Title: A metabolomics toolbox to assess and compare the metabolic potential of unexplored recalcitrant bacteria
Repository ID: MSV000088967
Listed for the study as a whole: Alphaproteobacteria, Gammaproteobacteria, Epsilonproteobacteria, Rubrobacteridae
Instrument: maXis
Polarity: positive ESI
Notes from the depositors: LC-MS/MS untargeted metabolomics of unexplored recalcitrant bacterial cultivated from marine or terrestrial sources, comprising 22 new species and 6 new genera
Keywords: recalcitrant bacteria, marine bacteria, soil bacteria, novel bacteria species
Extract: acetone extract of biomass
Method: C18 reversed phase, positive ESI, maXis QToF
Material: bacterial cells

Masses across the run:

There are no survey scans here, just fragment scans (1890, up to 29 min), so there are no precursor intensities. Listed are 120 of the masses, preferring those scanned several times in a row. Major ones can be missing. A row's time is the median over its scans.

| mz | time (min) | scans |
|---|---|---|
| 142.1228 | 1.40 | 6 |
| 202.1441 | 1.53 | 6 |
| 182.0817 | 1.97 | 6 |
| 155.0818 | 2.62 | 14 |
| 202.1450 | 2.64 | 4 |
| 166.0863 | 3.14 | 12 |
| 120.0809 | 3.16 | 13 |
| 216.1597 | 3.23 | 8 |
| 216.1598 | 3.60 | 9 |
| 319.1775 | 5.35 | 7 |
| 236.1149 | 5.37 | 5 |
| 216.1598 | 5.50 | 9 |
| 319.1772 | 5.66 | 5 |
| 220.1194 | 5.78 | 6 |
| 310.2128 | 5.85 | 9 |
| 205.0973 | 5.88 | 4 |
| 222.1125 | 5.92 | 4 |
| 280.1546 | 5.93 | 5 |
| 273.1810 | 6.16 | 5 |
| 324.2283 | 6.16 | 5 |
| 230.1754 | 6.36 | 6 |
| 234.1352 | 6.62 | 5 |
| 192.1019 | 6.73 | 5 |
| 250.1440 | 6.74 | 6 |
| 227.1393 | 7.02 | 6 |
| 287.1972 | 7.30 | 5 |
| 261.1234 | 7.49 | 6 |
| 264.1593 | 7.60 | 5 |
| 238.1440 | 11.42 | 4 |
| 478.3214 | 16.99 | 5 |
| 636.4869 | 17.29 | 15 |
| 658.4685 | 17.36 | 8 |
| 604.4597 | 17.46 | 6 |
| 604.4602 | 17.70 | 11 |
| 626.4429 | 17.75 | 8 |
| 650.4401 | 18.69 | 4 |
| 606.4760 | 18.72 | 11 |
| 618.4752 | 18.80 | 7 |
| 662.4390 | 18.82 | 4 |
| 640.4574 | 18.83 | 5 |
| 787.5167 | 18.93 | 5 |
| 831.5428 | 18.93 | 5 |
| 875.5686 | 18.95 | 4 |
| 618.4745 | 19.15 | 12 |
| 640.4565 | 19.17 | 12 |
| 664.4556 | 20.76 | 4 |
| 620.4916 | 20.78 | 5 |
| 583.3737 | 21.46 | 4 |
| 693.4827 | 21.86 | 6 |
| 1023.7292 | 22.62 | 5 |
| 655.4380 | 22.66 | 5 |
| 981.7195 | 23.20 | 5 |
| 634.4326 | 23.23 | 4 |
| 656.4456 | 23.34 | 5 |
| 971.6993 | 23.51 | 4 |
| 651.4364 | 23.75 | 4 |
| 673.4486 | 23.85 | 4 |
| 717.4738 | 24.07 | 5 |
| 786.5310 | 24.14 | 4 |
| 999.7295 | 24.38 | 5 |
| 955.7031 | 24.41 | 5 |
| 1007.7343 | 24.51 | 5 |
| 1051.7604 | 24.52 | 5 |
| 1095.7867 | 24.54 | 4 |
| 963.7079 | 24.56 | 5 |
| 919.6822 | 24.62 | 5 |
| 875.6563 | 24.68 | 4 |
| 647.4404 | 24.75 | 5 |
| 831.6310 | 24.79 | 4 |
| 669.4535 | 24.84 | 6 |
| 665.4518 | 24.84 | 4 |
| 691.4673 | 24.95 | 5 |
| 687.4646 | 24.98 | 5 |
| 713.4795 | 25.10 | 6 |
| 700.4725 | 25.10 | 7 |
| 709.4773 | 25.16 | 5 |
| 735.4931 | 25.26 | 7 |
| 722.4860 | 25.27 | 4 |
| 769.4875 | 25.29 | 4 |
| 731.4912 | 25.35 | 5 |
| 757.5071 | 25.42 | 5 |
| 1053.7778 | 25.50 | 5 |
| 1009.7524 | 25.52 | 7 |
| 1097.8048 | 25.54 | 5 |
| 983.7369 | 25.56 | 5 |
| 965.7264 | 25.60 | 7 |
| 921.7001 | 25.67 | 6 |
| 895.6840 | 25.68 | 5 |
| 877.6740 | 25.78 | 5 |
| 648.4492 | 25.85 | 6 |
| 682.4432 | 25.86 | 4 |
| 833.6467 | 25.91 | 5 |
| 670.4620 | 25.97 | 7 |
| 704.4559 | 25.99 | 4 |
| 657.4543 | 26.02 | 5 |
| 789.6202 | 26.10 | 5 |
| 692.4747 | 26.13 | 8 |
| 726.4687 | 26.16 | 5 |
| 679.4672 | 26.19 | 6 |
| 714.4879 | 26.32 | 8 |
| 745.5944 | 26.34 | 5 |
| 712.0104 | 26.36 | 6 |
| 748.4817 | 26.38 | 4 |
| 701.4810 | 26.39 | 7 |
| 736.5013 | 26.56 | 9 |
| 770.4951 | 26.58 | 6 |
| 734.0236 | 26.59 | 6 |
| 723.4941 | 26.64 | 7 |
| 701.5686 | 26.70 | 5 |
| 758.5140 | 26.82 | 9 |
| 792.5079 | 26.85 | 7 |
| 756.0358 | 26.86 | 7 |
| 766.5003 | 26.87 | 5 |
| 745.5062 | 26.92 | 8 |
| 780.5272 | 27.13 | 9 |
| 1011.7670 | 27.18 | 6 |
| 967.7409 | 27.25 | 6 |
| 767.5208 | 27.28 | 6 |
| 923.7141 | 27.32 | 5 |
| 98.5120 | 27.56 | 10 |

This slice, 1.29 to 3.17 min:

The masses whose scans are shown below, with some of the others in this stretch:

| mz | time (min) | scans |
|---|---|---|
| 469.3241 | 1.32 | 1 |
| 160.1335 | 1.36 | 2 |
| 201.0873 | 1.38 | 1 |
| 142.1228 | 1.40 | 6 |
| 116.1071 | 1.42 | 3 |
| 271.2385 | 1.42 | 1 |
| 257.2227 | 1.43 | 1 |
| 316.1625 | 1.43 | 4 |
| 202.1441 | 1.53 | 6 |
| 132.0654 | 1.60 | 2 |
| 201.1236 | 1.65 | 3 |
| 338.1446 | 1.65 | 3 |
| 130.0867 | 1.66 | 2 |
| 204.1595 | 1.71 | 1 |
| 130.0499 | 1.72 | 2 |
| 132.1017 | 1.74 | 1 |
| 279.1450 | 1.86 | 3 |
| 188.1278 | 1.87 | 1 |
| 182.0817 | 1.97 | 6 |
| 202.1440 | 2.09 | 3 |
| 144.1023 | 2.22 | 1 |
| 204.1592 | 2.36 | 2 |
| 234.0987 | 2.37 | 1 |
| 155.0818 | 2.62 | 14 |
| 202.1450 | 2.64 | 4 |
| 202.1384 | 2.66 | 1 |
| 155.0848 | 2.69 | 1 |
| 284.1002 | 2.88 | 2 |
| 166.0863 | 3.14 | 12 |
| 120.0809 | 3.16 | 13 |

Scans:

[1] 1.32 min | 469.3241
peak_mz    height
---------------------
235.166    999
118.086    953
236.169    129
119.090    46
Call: Tentative composition C20H45N4O8+.
Fragment ions: m/z 118.086 C5H12NO2+ | m/z 235.166 C10H23N2O4+

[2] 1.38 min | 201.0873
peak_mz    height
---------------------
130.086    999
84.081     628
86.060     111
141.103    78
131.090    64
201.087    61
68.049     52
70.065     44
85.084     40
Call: Ion C8H13N2O4+, likely [M+H]+ of C8H12N2O4; structure open. Class: Carboxylic acids and derivatives.
Fragment ions: m/z 68.049 C4H6N+ | m/z 70.065 C4H8N+ | m/z 84.081 C5H10N+ | m/z 86.060 C4H8NO+ | m/z 130.086 C6H12NO2+ (C2HNO2 lost) | m/z 201.087 C8H13N2O4+ (precursor)
Candidates, with the chance of each: O=C1C(CO)N=C(O)C2CC(O)CN12 as [M+H]+ 20% | Hydroxyprolyl-Serine, O=C(O)C(CO)NC(=O)C1CC(O)CN1 as [M+H-H2O]+ 9% | O=C1C(CO)NC(=O)C2(O)CCCN12 as [M+H]+ (in silico) 7% | NC1COC2CCC(C(=O)O)N2C1=O as [M+H]+ 3% | other 61%

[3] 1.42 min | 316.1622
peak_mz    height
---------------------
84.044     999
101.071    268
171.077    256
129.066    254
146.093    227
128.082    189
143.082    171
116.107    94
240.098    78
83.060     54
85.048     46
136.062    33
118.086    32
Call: [M+H]+ of C12H21N5O5; probably N2-Acetyl-glutaminyl-glutamamide, CC(=O)NC(CCC(N)=O)C(=O)NC(CCC(N)=O)C(N)=O or a near isomer.
Fragment ions: m/z 83.060 C4H7N2+ | m/z 84.044 C4H6NO+ | m/z 101.071 C4H9N2O+ | m/z 116.107 C6H14NO+ | m/z 128.082 C5H10N3O+ | m/z 129.066 C5H9N2O2+ | m/z 143.082 C6H11N2O2+ | m/z 146.093 C5H12N3O2+ | m/z 171.077 C7H11N2O3+ | m/z 240.098 C10H14N3O4+ (C2H8N2O lost)

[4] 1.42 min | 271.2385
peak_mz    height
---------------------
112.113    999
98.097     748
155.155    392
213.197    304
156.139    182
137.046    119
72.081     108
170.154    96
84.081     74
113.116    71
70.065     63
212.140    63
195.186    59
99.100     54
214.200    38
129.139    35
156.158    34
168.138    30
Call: Ion C15H31N2O2+, likely [M+H]+ of C15H30N2O2; structure open.
Fragment ions: m/z 70.065 C4H8N+ | m/z 72.081 C4H10N+ | m/z 84.081 C5H10N+ | m/z 98.097 C6H12N+ | m/z 112.113 C7H14N+ | m/z 155.155 C9H19N2+ | m/z 156.139 C9H18NO+ | m/z 170.154 C10H20NO+ | m/z 195.186 C12H23N2+ (C3H8O2 lost) | m/z 213.197 C12H25N2O+ (C3H6O lost)

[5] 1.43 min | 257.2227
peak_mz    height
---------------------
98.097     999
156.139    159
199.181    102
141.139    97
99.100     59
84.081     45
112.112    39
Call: Ion C14H29N2O2+, likely [M+H]+ of C14H28N2O2; structure open.
Fragment ions: m/z 84.081 C5H10N+ | m/z 98.097 C6H12N+ | m/z 141.139 C8H17N2+ | m/z 156.139 C9H18NO+ | m/z 199.181 C11H23N2O+ (C3H6O lost)
Candidates for C14H28N2O2 [M+H]+, with the chance of each: CC(=O)CC(C)NCCCCNC(C)CC(C)=O (in silico) 21% | other 79%

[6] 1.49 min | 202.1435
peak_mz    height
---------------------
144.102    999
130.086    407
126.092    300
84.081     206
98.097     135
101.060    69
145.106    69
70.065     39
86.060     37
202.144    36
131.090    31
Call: Ion C10H20NO3+, likely [M+H]+ of C10H19NO3; structure open. Class: Carboxylic acids and derivatives. This scan alone may not settle the call.
Fragment ions: m/z 84.081 C5H10N+ | m/z 98.097 C6H12N+ | m/z 101.060 C5H9O2+ | m/z 126.092 C7H12NO+ (C3H8O2 lost) | m/z 130.086 C6H12NO2+ (C4H8O lost) | m/z 144.102 C7H14NO2+ (C3H6O lost) | m/z 202.144 C10H20NO3+ (precursor)

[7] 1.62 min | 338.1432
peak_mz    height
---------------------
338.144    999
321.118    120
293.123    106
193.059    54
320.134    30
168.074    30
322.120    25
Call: [M+Na]+ of C12H21N5O5; probably N2-Acetyl-glutaminyl-glutamamide, CC(=O)NC(CCC(N)=O)C(=O)NC(CCC(N)=O)C(N)=O or a near isomer. Class: Carboxylic acids and derivatives.
Fragment ions: m/z 193.059 C7H10N2NaO3+ | m/z 293.123 C11H18N4NaO4+ (CH3NO lost) | m/z 320.134 C12H19N5NaO4+ (H2O lost) | m/z 321.118 C12H18N4NaO5+ (NH3 lost) | m/z 338.144 C12H21N5NaO5+ (precursor)

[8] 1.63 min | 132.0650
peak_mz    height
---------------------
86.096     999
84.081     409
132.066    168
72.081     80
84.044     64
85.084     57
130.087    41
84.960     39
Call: Tentative composition C5H10NO3+. Some main peaks are unassigned, so the spectrum may be mixed.

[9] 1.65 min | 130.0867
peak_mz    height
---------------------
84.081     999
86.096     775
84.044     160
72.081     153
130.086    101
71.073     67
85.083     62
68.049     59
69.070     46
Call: Ion C6H12NO2+, likely [M+H]+ of C6H11NO2; structure open.
Fragment ions: m/z 68.049 C4H6N+ (C2H6O2 lost) | m/z 69.070 C5H9+ (CH3NO2 lost) | m/z 72.081 C4H10N+ (C2H2O2 lost) | m/z 84.044 C4H6NO+ (C2H6O lost) | m/z 84.081 C5H10N+ (CH2O2 lost) | m/z 86.096 C5H12N+ (CO2 lost) | m/z 130.086 C6H12NO2+ (precursor)

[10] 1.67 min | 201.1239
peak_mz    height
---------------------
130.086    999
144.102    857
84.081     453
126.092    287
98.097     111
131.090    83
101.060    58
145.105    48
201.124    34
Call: Ion formula C9H17N2O3+; adduct and structure open. Class: Carboxylic acids and derivatives.
Fragment ions: m/z 84.081 C5H10N+ | m/z 98.097 C6H12N+ | m/z 101.060 C5H9O2+ | m/z 126.092 C7H12NO+ (C2H5NO2 lost) | m/z 130.086 C6H12NO2+ (C3H5NO lost) | m/z 144.102 C7H14NO2+ (C2H3NO lost) | m/z 201.124 C9H17N2O3+ (precursor)

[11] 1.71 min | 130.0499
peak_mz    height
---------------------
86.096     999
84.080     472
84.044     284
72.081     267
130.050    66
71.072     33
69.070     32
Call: Tentative composition C5H8NO3+. Some main peaks are unassigned, so the spectrum may be mixed.

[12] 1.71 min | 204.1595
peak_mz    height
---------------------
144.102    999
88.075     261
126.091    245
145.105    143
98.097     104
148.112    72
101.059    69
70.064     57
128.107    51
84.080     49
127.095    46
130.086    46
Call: Ion formula C10H22NO3+; adduct and structure open. Class: Carboxylic acids and derivatives.
Fragment ions: m/z 70.064 C4H8N+ | m/z 84.080 C5H10N+ | m/z 88.075 C4H10NO+ | m/z 98.097 C6H12N+ | m/z 101.059 C5H9O2+ | m/z 126.091 C7H12NO+ | m/z 128.107 C7H14NO+ (C3H8O2 lost) | m/z 130.086 C6H12NO2+ (C4H10O lost) | m/z 144.102 C7H14NO2+ (C3H8O lost)

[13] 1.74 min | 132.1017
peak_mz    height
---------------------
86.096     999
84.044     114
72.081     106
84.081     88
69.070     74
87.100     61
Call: Tentatively Leucine, CC(C)CC(N)C(=O)O or a related isomer (C6H13NO2, [M+H]+). Class: Carboxylic acids and derivatives.
Fragment ions: m/z 69.070 C5H9+ (CH5NO2 lost) | m/z 72.081 C4H10N+ (C2H4O2 lost) | m/z 84.044 C4H6NO+ | m/z 84.081 C5H10N+ (CH4O2 lost) | m/z 86.096 C5H12N+ (CH2O2 lost)

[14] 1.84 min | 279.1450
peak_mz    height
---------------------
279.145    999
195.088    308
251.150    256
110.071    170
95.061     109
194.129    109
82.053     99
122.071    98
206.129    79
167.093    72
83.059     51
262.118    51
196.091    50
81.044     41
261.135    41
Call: Ion C13H19N4O3+, likely [M+H]+ of C13H18N4O3; structure open. Class: Carboxylic acids and derivatives.
Fragment ions: m/z 81.044 C4H5N2+ | m/z 83.059 C4H7N2+ | m/z 95.061 C5H7N2+ | m/z 110.071 C5H8N3+ | m/z 122.071 C6H8N3+ | m/z 167.093 C7H11N4O+ | m/z 194.129 C10H16N3O+ (C3H3NO2 lost) | m/z 195.088 C8H11N4O2+ (C5H8O lost) | m/z 206.129 C11H16N3O+ (C2H3NO2 lost) | m/z 251.150 C12H19N4O2+ (CO lost) | m/z 261.135 C13H17N4O2+ (H2O lost) | m/z 262.118 C13H16N3O3+ (NH3 lost) | m/z 279.145 C13H19N4O3+ (precursor)

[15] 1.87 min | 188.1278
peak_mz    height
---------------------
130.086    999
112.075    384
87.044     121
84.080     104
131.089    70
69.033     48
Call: Tentatively CC(=O)CC(C)NCCCC(=O)O (C9H17NO3, [M+H]+). Class: Carboxylic acids and derivatives.
Fragment ions: m/z 69.033 C4H5O+ | m/z 84.080 C5H10N+ | m/z 87.044 C4H7O2+ | m/z 112.075 C6H10NO+ (C3H8O2 lost) | m/z 130.086 C6H12NO2+ (C3H6O lost)
Candidates for C9H17NO3 [M+H]+, with the chance of each: CC(=O)CC(C)NCCCC(=O)O 56% | CC(=O)CC(C)NC(C)(C)C(=O)O 13% | other 31%

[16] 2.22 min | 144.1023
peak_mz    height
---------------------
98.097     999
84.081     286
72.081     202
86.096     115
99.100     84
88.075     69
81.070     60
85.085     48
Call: Ion formula C7H14NO2+; adduct and structure open. Possibly formed in the source.
Fragment ions: m/z 72.081 C4H10N+ (C3H4O2 lost) | m/z 81.070 C6H9+ (CH5NO2 lost) | m/z 84.081 C5H10N+ (C2H4O2 lost) | m/z 86.096 C5H12N+ (C2H2O2 lost) | m/z 88.075 C4H10NO+ (C3H4O lost) | m/z 98.097 C6H12N+ (CH2O2 lost)

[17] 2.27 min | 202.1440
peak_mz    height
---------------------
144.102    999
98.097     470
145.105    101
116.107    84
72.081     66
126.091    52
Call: [M+H]+ of C10H19NO3, probably CC(=O)CC(C)NC(C(=O)O)C(C)C. Class: Carboxylic acids and derivatives.
Fragment ions: m/z 72.081 C4H10N+ valine immonium | m/z 98.097 C6H12N+ | m/z 116.107 C6H14NO+ (C4H6O2 lost) | m/z 126.091 C7H12NO+ (C3H8O2 lost) | m/z 144.102 C7H14NO2+ (piece *C(C)NC(C(=O)O)C(C)C)
Candidates for C10H19NO3 [M+H]+, with the chance of each: CC(=O)CC(C)NC(C(=O)O)C(C)C 72% | other 28%

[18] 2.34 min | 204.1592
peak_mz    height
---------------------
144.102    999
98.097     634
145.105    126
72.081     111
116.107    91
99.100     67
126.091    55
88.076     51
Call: Ion formula C10H22NO3+; adduct and structure open. Class: Carboxylic acids and derivatives.
Fragment ions: m/z 72.081 C4H10N+ | m/z 88.076 C4H10NO+ | m/z 98.097 C6H12N+ | m/z 116.107 C6H14NO+ (C4H8O2 lost) | m/z 126.091 C7H12NO+ | m/z 144.102 C7H14NO2+ (C3H8O lost)

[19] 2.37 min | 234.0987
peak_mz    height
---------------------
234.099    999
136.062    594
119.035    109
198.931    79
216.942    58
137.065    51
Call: No confident formula. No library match.

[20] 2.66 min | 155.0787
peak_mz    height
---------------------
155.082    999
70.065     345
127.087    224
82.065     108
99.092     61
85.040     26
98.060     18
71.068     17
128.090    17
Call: Small ions: 99.092 C5H11N2+, 85.040 C3H5N2O+, 70.065 C4H8N+. Often a marker: 70.065 (proline immonium); isomers are possible. No confident formula. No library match.

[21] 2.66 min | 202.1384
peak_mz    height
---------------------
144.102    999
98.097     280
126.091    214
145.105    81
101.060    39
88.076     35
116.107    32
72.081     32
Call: Small ions: 98.097 C6H12N+. No confident formula. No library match.

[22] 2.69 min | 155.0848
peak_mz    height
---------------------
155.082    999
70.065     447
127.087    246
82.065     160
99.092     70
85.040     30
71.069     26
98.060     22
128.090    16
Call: No confident formula. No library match.

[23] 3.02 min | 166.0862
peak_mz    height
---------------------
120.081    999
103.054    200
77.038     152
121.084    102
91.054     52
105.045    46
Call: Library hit: Phenylalanine; C9H11NO2; [M+H]+; NC(Cc1ccccc1)C(=O)O. Belongs to Organic acids and derivatives / Carboxylic acids and derivatives.
Fragment ions: m/z 77.038 C6H5+ phenyl | m/z 91.054 C7H7+ benzyl/tropylium | m/z 103.054 C8H7+ (CH5NO2 lost) | m/z 120.081 C8H10N+ phenylalanine immonium

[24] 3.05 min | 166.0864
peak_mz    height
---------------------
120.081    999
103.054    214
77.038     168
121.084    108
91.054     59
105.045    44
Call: Best structure, with high confidence: Phenylalanine, NC(Cc1ccccc1)C(=O)O (C9H11NO2, [M+H]+). Class: Carboxylic acids and derivatives.
Fragment ions: m/z 77.038 C6H5+ phenyl | m/z 91.054 C7H7+ benzyl/tropylium | m/z 103.054 C8H7+ (CH5NO2 lost) | m/z 120.081 C8H10N+ phenylalanine immonium
Candidates for C9H11NO2 [M+H]+, with the chance of each: Phenylalanine, NC(Cc1ccccc1)C(=O)O 94% | other 6%

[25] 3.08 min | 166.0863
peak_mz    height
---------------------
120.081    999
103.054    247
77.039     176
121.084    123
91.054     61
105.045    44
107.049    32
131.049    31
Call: Best structure, with high confidence: Phenylalanine, NC(Cc1ccccc1)C(=O)O (C9H11NO2, [M+H]+). Class: Carboxylic acids and derivatives.
Fragment ions: m/z 77.039 C6H5+ phenyl | m/z 91.054 C7H7+ benzyl/tropylium | m/z 103.054 C8H7+ (CH5NO2 lost) | m/z 120.081 C8H10N+ phenylalanine immonium
Candidates for C9H11NO2 [M+H]+, with the chance of each: Phenylalanine, NC(Cc1ccccc1)C(=O)O 94% | other 6%

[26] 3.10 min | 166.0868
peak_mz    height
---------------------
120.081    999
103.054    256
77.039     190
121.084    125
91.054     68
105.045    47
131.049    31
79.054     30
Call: Best structure, with high confidence: Phenylalanine, NC(Cc1ccccc1)C(=O)O (C9H11NO2, [M+H]+). Class: Carboxylic acids and derivatives.
Fragment ions: m/z 77.039 C6H5+ phenyl | m/z 91.054 C7H7+ benzyl/tropylium | m/z 103.054 C8H7+ (CH5NO2 lost) | m/z 120.081 C8H10N+ phenylalanine immonium
Candidates for C9H11NO2 [M+H]+, with the chance of each: Phenylalanine, NC(Cc1ccccc1)C(=O)O 94% | other 6%

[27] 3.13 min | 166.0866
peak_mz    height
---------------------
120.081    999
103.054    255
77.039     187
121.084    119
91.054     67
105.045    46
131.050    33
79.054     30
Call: Best structure, with high confidence: Phenylalanine, NC(Cc1ccccc1)C(=O)O (C9H11NO2, [M+H]+). Class: Carboxylic acids and derivatives.
Fragment ions: m/z 77.039 C6H5+ phenyl | m/z 91.054 C7H7+ benzyl/tropylium | m/z 103.054 C8H7+ (CH5NO2 lost) | m/z 120.081 C8H10N+ phenylalanine immonium
Candidates for C9H11NO2 [M+H]+, with the chance of each: Phenylalanine, NC(Cc1ccccc1)C(=O)O 94% | other 6%

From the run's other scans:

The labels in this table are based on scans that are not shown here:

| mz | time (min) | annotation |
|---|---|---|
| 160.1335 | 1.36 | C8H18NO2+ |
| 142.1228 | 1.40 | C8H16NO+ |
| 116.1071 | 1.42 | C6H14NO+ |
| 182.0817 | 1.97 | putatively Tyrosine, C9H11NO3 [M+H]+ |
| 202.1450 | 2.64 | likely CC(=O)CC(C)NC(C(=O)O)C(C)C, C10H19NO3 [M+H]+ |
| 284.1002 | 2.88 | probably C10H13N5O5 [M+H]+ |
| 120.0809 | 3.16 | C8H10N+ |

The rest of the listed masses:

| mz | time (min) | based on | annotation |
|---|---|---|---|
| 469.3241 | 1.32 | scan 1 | tentatively C20H45N4O8+ |
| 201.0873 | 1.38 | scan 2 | probably C8H12N2O4 [M+H]+ |
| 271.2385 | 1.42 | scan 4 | probably C15H30N2O2 [M+H]+ |
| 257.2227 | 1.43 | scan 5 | probably C14H28N2O2 [M+H]+ |
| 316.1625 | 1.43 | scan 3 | likely N2-Acetyl-glutaminyl-glutamamide or an isomer, C12H21N5O5 [M+H]+ |
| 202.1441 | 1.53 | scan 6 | probably C10H19NO3 [M+H]+ |
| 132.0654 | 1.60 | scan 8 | tentatively C5H10NO3+ (the spectrum may be mixed) |
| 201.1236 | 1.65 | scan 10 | C9H17N2O3+ |
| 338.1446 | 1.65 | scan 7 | likely N2-Acetyl-glutaminyl-glutamamide or an isomer, C12H21N5O5 [M+Na]+ |
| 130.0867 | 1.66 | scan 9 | probably C6H11NO2 [M+H]+ |
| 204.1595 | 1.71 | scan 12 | C10H22NO3+ |
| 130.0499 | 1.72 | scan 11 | tentatively C5H8NO3+ (the spectrum may be mixed) |
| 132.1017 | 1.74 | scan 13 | tentatively Leucine or an isomer, C6H13NO2 [M+H]+ |
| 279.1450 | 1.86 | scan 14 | probably C13H18N4O3 [M+H]+ |
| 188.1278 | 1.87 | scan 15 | tentatively CC(=O)CC(C)NCCCC(=O)O, C9H17NO3 [M+H]+ |
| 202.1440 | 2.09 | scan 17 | likely CC(=O)CC(C)NC(C(=O)O)C(C)C, C10H19NO3 [M+H]+ |
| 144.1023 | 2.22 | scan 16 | C7H14NO2+ |
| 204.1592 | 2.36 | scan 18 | C10H22NO3+ |
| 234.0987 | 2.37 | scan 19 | unlabelled |
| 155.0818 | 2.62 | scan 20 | unlabelled |
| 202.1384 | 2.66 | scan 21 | unlabelled |
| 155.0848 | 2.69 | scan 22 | unlabelled |
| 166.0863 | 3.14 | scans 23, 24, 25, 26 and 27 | putatively Phenylalanine, C9H11NO2 [M+H]+ |